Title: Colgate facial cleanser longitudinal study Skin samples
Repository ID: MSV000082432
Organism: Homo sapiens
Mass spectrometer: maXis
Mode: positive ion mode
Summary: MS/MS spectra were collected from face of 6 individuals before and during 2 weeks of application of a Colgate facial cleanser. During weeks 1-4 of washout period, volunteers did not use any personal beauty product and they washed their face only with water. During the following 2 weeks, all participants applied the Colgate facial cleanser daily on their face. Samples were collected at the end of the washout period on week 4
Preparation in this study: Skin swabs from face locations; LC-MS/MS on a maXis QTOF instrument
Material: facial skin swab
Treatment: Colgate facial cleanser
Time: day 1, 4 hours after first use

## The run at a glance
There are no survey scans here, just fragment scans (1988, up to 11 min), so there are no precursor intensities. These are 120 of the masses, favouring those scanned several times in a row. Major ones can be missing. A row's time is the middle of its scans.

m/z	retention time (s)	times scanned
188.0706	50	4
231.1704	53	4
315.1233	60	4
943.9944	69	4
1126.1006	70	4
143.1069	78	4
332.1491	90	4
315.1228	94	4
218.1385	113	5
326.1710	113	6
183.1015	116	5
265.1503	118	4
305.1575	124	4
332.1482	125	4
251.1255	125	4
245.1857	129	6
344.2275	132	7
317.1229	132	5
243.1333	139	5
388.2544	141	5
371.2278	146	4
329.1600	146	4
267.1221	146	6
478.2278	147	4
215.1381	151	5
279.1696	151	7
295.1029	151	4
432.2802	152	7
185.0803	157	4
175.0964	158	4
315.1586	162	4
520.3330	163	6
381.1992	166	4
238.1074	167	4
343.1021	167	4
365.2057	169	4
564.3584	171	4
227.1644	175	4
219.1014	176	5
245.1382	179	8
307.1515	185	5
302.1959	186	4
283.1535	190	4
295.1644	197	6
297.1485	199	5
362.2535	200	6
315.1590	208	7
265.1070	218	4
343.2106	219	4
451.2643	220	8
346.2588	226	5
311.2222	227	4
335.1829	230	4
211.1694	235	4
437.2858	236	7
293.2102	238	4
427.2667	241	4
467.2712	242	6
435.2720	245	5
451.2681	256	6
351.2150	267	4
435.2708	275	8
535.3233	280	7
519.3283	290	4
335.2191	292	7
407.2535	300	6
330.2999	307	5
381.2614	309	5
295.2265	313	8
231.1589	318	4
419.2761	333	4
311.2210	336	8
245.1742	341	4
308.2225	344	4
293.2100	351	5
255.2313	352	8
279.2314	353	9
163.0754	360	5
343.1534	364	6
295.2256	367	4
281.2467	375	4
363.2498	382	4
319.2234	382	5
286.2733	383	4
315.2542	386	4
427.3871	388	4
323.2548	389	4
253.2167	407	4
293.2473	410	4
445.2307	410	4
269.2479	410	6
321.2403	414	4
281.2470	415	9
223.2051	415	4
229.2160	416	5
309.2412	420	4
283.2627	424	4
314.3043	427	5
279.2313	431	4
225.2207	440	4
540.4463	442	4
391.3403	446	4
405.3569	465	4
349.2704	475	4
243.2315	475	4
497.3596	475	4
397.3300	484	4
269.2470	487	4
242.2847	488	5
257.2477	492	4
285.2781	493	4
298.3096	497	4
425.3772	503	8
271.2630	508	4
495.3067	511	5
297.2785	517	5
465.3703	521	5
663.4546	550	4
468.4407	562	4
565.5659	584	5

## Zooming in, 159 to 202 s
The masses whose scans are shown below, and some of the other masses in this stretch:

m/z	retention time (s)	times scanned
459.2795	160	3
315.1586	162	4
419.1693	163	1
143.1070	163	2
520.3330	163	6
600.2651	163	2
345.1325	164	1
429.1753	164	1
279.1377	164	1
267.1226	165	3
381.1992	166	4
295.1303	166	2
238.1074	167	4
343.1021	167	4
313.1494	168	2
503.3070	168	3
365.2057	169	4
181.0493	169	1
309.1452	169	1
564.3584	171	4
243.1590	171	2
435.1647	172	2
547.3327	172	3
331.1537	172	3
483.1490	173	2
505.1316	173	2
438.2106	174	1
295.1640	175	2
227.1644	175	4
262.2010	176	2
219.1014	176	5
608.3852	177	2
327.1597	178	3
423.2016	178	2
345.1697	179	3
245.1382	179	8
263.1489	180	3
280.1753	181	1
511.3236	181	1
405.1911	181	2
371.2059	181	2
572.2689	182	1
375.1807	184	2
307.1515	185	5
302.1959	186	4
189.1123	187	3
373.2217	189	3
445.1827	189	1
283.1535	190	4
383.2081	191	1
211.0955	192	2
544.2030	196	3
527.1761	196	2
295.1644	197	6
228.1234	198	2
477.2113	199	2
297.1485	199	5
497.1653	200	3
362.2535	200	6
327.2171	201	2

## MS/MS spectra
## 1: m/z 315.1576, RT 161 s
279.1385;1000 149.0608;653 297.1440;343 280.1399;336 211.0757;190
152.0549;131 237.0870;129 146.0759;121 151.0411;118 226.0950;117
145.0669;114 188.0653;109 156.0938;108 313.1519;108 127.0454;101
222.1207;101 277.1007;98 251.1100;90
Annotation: Likely formula C19H22O4 ([M+H]+, ion C19H23O4+). (p = 0.70).
Peak assignments:
149.0608 = C9H9O2+ (loss of C10H14O2)
211.0757 = C14H11O2+ (loss of C5H12O2)
279.1385 = C19H19O2+ (loss of 2 H2O)

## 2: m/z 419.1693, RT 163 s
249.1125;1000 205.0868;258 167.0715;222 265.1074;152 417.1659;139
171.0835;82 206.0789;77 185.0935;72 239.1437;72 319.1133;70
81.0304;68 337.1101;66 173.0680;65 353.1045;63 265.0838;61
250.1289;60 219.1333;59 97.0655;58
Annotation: Likely formula C22H26O8 ([M+H]+, ion C22H27O8+). (p = 0.82).
Peak assignments:
97.0655 = C6H9O+
205.0868 = C12H13O3+
239.1437 = C17H19O+ (loss of C5H8O7)
249.1125 = C14H17O4+ (loss of C8H10O4)
265.1074 = C14H17O5+ (loss of C8H10O3)

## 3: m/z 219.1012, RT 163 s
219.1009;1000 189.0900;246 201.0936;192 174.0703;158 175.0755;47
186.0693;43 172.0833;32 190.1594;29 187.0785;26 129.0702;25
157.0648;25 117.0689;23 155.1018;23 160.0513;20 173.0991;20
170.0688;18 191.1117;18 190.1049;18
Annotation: Composition C13H15O3+; not identified further. This scan alone may not settle the call.

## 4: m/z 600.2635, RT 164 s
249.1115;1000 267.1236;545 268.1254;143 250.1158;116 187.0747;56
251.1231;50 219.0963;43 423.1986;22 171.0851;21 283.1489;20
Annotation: Tentatively Lyoniresinol 9'-glucoside, COc1cc(C2c3c(cc(OC)c(O)c3OC)CC(CO)C2COC2OC(CO)C(O)C(O)C2O)cc(OC)c1O or a related isomer (C28H38O13, [M+NH4]+). (p = 0.56). Class: Lignan glycosides.
Peak assignments:
187.0747 = C12H11O2+
249.1115 = C14H17O4+
267.1236 = C14H19O5+

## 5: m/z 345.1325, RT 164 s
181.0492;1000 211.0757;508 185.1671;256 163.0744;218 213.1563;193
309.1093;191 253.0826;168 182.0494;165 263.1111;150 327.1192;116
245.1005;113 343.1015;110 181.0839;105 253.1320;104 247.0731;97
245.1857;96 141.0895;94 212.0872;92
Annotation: Likely formula C19H20O6 ([M+H]+, ion C19H21O6+). (p = 0.80).
Peak assignments:
141.0895 = C8H13O2+
163.0744 = C10H11O2+ (loss of C9H10O4)
181.0492 = C9H9O4+ (loss of C10H12O2)
211.0757 = C14H11O2+ (loss of C5H10O4)
245.1005 = C11H17O6+ (loss of C8H4)
247.0731 = C17H11O2+
309.1093 = C19H17O4+ (loss of 2 H2O)

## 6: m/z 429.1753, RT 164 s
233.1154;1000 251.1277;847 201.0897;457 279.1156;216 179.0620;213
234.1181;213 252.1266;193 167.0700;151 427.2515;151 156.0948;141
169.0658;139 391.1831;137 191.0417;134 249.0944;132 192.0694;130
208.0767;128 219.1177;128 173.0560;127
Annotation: Tentative composition C20H29O10+. (p = 0.61).
Peak assignments:
167.0700 = C9H11O3+
169.0658 = C12H9O+
201.0897 = C13H13O2+
219.1177 = C17H15+
233.1154 = C14H17O3+ (loss of C6H12O7)
249.0944 = C10H17O7+ (loss of C10H12O3)
251.1277 = C14H19O4+ (loss of C6H10O6)

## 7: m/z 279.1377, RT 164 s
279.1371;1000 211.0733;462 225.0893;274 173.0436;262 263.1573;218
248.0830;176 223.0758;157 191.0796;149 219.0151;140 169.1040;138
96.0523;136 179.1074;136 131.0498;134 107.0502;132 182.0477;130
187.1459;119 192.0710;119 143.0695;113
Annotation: Tentative composition C19H19O2+.

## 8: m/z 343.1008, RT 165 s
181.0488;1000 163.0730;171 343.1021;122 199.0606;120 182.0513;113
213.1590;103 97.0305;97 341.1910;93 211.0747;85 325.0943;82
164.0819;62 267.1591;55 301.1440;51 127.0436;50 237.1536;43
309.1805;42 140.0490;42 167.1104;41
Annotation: Likely formula C15H18O9 ([M+H]+, ion C15H19O9+). This scan alone may not settle the call. (p = 0.77).
Peak assignments:
181.0488 = C9H9O4+ (loss of C6H10O5)
199.0606 = C9H11O5+ (loss of C6H8O4)
211.0747 = C14H11O2+
343.1021 = C15H19O9+ (precursor)

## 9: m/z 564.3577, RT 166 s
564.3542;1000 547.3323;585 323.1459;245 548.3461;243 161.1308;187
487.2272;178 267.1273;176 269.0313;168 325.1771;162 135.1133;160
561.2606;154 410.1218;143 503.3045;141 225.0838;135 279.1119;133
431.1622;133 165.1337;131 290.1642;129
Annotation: Composition C24H54NO13+; not identified further. This scan alone may not settle the call.

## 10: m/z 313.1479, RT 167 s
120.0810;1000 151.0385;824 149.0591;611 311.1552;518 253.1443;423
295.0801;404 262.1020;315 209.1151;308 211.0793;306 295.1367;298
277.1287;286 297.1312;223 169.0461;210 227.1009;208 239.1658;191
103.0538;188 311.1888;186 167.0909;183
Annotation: Precursor loses H2O to 295.1367, 2 H2O to 277.1287, C6H10O4 to 167.0909. Fragments with one fitting formula: 120.0810 C8H10N+, 103.0538 C8H7+. Possible markers: 120.0810 (phenylalanine immonium). Formula: undetermined. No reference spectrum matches.

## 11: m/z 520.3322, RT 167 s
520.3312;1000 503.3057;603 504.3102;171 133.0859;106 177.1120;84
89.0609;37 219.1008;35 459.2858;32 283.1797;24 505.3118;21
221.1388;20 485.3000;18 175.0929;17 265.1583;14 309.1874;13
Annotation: [M+NH4]+ of C22H46O12, probably undecaethylene glycol, OCCOCCOCCOCCOCCOCCOCCOCCOCCOCCOCCO. (p = 0.84). Class: Organooxygen compounds.
Peak assignments:
89.0609 = C4H9O2+
133.0859 = C6H13O3+
177.1120 = C8H17O4+
219.1008 = C13H15O3+
503.3057 = C22H47O12+ (loss of NH3)
520.3312 = C22H50NO12+ (precursor)
Ranked candidates for C22H46O12 [M+NH4]+:
undecaethylene glycol, OCCOCCOCCOCCOCCOCCOCCOCCOCCOCCOCCO, p=0.84
something else, p=0.16

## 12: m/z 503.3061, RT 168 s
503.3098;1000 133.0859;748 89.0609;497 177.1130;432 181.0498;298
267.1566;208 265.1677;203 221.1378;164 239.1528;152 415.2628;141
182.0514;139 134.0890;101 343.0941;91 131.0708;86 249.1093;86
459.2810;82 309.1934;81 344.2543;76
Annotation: Elutes with scan 11, and the two masses fit one molecule, C22H46O12, as [M+NH4]+ there and [M+H]+ here. [M+H]+ of C22H46O12, probably undecaethylene glycol, OCCOCCOCCOCCOCCOCCOCCOCCOCCOCCOCCO. (p = 0.83). Class: Organooxygen compounds.
Peak assignments:
131.0708 = C6H11O3+
133.0859 = C6H13O3+
177.1130 = C8H17O4+
181.0498 = C9H9O4+
221.1378 = C10H21O5+
267.1566 = C15H23O4+
459.2810 = C20H43O11+ (loss of C2H4O)
503.3098 = C22H47O12+ (precursor)
Ranked candidates for C22H46O12 [M+H]+:
undecaethylene glycol, OCCOCCOCCOCCOCCOCCOCCOCCOCCOCCOCCO, p=0.83
something else, p=0.17

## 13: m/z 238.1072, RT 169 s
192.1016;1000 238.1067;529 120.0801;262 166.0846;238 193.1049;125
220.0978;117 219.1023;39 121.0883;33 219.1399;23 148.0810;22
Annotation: Tentatively N-lactoyl-phenylalanine, CC(O)C(=O)NC(Cc1ccccc1)C(=O)O (C12H15NO4, [M+H]+). (p = 0.61). Class: Carboxylic acids and derivatives.
Peak assignments:
120.0801 = C8H10N+ (loss of C4H6O4)
166.0846 = C9H12NO2+ (loss of C3H4O2)
192.1016 = C11H14NO2+ (loss of CH2O2)
220.0978 = C12H14NO3+ (loss of H2O)
238.1067 = C12H16NO4+ (precursor)
Ranked candidates for C12H15NO4 [M+H]+:
N-lactoyl-phenylalanine, CC(O)C(=O)NC(Cc1ccccc1)C(=O)O, p=0.61
3-hydroxypropionyl phenylalanine, O=C(CCO)NC(Cc1ccccc1)C(=O)O, p=0.07
something else, p=0.32

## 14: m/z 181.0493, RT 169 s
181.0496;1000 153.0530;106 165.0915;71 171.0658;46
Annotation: Tentative composition C9H9O4+. This scan alone may not settle the call.

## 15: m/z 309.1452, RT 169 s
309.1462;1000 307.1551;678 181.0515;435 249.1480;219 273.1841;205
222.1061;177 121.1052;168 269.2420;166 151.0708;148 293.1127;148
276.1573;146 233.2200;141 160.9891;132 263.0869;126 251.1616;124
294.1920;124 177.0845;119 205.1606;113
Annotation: Formula: undetermined. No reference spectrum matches.

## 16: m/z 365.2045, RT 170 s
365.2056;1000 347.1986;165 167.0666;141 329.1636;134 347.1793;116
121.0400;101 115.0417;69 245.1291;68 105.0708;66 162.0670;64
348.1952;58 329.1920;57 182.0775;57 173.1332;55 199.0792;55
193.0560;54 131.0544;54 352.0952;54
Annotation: Fragments with one fitting formula: 173.1332 C13H17+, 105.0708 C8H9+. Formula: undetermined. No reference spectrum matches.

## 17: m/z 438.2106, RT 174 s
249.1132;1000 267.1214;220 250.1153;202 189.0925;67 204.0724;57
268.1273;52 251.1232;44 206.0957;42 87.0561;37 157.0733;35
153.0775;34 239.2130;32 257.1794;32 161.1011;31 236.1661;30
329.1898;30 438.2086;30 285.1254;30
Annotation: Likely formula C22H28O8 ([M+NH4]+, ion C22H32NO8+). (p = 0.90).
Peak assignments:
206.0957 = C15H12N+
249.1132 = C14H17O4+ (loss of C8H15NO4)
267.1214 = C14H19O5+ (loss of C8H13NO3)
438.2086 = C22H32NO8+ (precursor)

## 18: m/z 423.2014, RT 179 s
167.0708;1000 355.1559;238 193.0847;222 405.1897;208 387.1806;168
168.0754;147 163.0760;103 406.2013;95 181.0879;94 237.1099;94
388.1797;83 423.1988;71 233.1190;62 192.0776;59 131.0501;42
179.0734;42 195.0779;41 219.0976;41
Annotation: Composition C22H31O8+; not identified further. (p = 1.00). Class: Dibenzylbutane lignans. Possibly formed in the source.
Peak assignments:
131.0501 = C9H7O+
163.0760 = C10H11O2+
167.0708 = C9H11O3+
193.0847 = C11H13O3+
237.1099 = C13H17O4+ (loss of C9H14O4)
355.1559 = C21H23O5+
387.1806 = C22H27O6+ (loss of 2 H2O)
405.1897 = C22H29O7+ (loss of H2O)
423.1988 = C22H31O8+ (precursor)

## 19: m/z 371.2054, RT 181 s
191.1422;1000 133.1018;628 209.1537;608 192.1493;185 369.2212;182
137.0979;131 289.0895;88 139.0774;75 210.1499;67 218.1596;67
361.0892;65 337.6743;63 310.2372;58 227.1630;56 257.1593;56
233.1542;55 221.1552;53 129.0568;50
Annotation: Composition C19H31O7+; not identified further. (p = 0.98).
Peak assignments:
133.1018 = C10H13+
191.1422 = C13H19O+ (loss of C6H12O6)
209.1537 = C13H21O2+ (loss of C6H10O5)
227.1630 = C13H23O3+ (loss of C6H8O4)
233.1542 = C15H21O2+ (loss of C4H10O5)

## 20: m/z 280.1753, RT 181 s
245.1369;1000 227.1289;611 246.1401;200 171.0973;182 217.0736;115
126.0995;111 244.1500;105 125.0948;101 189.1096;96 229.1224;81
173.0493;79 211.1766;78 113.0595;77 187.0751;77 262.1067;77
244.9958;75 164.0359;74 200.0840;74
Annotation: Composition C12H26NO6+; not identified further. Another ion of the same compound would help confirm this. (p = 0.90).
Peak assignments:
113.0595 = C6H9O2+
125.0948 = C8H13O+
227.1289 = C12H19O4+ (loss of 2 H2O + NH3)
245.1369 = C12H21O5+ (loss of H2O + NH3)

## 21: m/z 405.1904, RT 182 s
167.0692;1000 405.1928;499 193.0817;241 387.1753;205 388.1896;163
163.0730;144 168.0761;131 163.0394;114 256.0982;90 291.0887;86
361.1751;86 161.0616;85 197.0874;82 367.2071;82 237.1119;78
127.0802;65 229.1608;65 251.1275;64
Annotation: Composition C22H29O7+; not identified further. Possibly formed in the source. (p = 0.97).
Peak assignments:
163.0394 = C9H7O3+
167.0692 = C9H11O3+
237.1119 = C13H17O4+ (loss of C9H12O3)
251.1275 = C14H19O4+ (loss of C8H10O3)
405.1928 = C22H29O7+ (precursor)

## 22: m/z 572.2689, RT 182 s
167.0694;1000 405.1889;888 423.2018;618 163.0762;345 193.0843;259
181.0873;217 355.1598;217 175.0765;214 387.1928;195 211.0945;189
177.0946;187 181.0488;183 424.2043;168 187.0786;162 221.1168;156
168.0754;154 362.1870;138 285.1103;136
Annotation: Composition C27H42NO12+; not identified further. (p = 0.98).
Peak assignments:
163.0762 = C10H11O2+
167.0694 = C9H11O3+
175.0765 = C11H11O2+
181.0488 = C9H9O4+
193.0843 = C11H13O3+
211.0945 = C11H15O4+
221.1168 = C13H17O3+
285.1103 = C17H17O4+
355.1598 = C14H27O10+
405.1889 = C22H29O7+ (loss of C5H13NO5)
423.2018 = C22H31O8+ (loss of C5H11NO4)

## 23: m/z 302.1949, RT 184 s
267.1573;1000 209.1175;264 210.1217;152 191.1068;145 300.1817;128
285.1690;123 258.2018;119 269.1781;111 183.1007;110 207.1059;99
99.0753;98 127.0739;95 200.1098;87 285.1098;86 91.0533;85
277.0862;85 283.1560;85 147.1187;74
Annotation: Composition C15H28NO5+; not identified further. (p = 0.97).
Peak assignments:
91.0533 = C7H7+
127.0739 = C7H11O2+ (loss of C8H17NO3)
183.1007 = C10H15O3+ (loss of C5H13NO2)
191.1068 = C12H15O2+
209.1175 = C12H17O3+
267.1573 = C15H23O4+ (loss of H2O + NH3)
285.1690 = C15H25O5+ (loss of NH3)

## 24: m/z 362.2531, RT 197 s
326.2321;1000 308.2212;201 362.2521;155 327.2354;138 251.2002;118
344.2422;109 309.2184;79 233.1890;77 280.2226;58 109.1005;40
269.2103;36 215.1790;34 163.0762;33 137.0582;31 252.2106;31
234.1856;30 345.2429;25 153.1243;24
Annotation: Likely formula C18H35NO6 ([M+H]+, ion C18H36NO6+). (p = 0.97). Class: Carboxylic acids and derivatives.
Peak assignments:
233.1890 = C16H25O+
251.2002 = C16H27O2+
308.2212 = C18H30NO3+ (loss of 3 H2O)
326.2321 = C18H32NO4+ (loss of 2 H2O)
344.2422 = C18H34NO5+ (loss of H2O)
362.2521 = C18H36NO6+ (precursor)
Ranked candidates for C18H35NO6 [M+H]+:
O=C(O)CNC(=O)CCCCCCCC(O)C(O)CCCCCCO (in silico), p=0.17
something else, p=0.83

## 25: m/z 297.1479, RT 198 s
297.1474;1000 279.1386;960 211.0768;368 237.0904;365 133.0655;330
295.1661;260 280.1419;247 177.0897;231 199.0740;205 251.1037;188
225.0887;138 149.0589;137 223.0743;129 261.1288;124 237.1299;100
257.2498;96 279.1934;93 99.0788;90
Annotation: Composition C19H21O3+; not identified further. (p = 1.00).
Peak assignments:
133.0655 = C9H9O+ (loss of C10H12O2)
149.0589 = C9H9O2+ (loss of C10H12O)
177.0897 = C11H13O2+ (loss of C8H8O)
199.0740 = C13H11O2+ (loss of C6H10O)
211.0768 = C14H11O2+ (loss of C5H10O)
223.0743 = C15H11O2+ (loss of C4H10O)
237.0904 = C16H13O2+ (loss of C3H8O)
261.1288 = C19H17O+ (loss of 2 H2O)
279.1386 = C19H19O2+ (loss of H2O)
297.1474 = C19H21O3+ (precursor)

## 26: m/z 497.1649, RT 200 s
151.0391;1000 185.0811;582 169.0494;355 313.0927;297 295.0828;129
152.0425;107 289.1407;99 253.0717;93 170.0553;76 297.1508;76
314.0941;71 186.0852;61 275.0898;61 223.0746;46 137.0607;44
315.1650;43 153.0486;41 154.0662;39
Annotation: Likely formula C23H28O12 ([M+H]+, ion C23H29O12+). (p = 0.97). Class: Tannins.
Peak assignments:
137.0607 = C8H9O2+
151.0391 = C8H7O3+
169.0494 = C8H9O4+
185.0811 = C9H13O4+
223.0746 = C15H11O2+
253.0717 = C12H13O6+
275.0898 = C15H15O5+
289.1407 = C17H21O4+
295.0828 = C14H15O7+
313.0927 = C14H17O8+ (loss of C9H12O4)
Ranked candidates for C23H28O12 [M+H]+:
COc1cc(C(=O)OCC2OC(Oc3cc(OC)c(OC)c(OC)c3)C(O)C(O)C2O)ccc1O, p=0.44
something else, p=0.56

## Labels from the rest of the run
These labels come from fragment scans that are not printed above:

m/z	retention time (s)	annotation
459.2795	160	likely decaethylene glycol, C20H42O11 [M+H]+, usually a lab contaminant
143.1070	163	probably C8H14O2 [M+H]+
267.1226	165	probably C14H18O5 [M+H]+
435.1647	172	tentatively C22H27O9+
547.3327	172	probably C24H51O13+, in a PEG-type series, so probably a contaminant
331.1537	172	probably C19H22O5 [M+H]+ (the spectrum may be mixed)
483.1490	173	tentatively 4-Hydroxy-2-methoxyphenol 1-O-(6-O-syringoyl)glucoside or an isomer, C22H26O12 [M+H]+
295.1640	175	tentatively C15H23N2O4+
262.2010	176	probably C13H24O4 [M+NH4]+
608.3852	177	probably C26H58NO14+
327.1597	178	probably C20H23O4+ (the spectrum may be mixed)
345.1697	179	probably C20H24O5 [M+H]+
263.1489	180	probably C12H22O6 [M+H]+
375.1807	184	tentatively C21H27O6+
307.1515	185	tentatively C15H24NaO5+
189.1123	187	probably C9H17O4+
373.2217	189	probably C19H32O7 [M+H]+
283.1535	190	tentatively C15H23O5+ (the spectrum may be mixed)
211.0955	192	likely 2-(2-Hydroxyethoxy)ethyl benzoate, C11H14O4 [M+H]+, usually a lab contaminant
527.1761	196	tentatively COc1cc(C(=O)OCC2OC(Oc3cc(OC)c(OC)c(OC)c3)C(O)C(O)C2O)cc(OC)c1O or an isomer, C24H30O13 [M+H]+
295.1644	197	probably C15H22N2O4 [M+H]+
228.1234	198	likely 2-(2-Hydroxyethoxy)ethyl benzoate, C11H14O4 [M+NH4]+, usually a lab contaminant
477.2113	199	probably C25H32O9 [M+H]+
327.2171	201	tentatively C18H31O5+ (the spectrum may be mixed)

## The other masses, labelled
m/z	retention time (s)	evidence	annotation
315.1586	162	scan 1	probably C19H22O4 [M+H]+
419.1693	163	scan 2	probably C22H26O8 [M+H]+
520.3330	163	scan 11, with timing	probably [M+NH4]+ of the molecule that gives 503.3070 (likely undecaethylene glycol), usually a lab contaminant
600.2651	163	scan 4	tentatively Lyoniresinol 9'-glucoside or an isomer, C28H38O13 [M+NH4]+
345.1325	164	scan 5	probably C19H20O6 [M+H]+
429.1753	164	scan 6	tentatively C20H29O10+
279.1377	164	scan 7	tentatively C19H19O2+
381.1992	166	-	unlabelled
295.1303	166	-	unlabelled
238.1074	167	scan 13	tentatively N-lactoyl-phenylalanine, C12H15NO4 [M+H]+
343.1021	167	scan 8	probably C15H18O9 [M+H]+
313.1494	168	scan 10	unlabelled
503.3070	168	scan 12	likely undecaethylene glycol, C22H46O12 [M+H]+, usually a lab contaminant
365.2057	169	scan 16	unlabelled
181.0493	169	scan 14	tentatively C9H9O4+
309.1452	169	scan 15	unlabelled
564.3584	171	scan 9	probably C24H54NO13+
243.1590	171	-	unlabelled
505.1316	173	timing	probably [M+Na]+ of the molecule that gives 483.1490 (C22H26O12)
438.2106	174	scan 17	probably C22H28O8 [M+NH4]+
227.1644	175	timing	probably [M+H-H2O]+ of the molecule that gives 262.2010 (C13H24O4)
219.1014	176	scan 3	probably C13H15O3+
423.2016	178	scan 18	C22H31O8+
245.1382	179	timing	probably [M+H-H2O]+ of the molecule that gives 263.1489 (C12H22O6)
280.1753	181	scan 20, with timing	probably [M+NH4]+ of the molecule that gives 263.1489 (C12H22O6)
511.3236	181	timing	probably [2M+Na]+ of the molecule that gives 262.2010 (C13H24O4)
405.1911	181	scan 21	C22H29O7+
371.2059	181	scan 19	C19H31O7+
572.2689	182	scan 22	C27H42NO12+
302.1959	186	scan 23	C15H28NO5+
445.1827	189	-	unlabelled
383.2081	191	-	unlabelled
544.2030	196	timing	probably [M+NH4]+ of the molecule that gives 527.1761 (C24H30O13)
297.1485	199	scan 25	C19H21O3+
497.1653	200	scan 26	probably C23H28O12 [M+H]+
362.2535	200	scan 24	probably C18H35NO6 [M+H]+

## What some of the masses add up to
- At 168 s, 2 masses probably come from one molecule, likely undecaethylene glycol (C22H46O12), usually a lab contaminant: 503.3070 [M+H]+ and 520.3330 [M+NH4]+.
- At 173 s, 2 masses probably come from one molecule, tentatively 4-Hydroxy-2-methoxyphenol 1-O-(6-O-syringoyl)glucoside or an isomer (C22H26O12): 483.1490 [M+H]+ and 505.1316 [M+Na]+.
- At 176 s, 3 masses probably come from one molecule, C13H24O4: 262.2010 [M+NH4]+, 227.1644 [M+H-H2O]+ and 511.3236 [2M+Na]+.
- At 180 s, 3 masses probably come from one molecule, C12H22O6: 263.1489 [M+H]+, 280.1753 [M+NH4]+ and 245.1382 [M+H-H2O]+.
- At 196 s, 2 masses probably come from one molecule, tentatively COc1cc(C(=O)OCC2OC(Oc3cc(OC)c(OC)c(OC)c3)C(O)C(O)C2O)cc(OC)c1O or an isomer (C24H30O13): 527.1761 [M+H]+ and 544.2030 [M+NH4]+.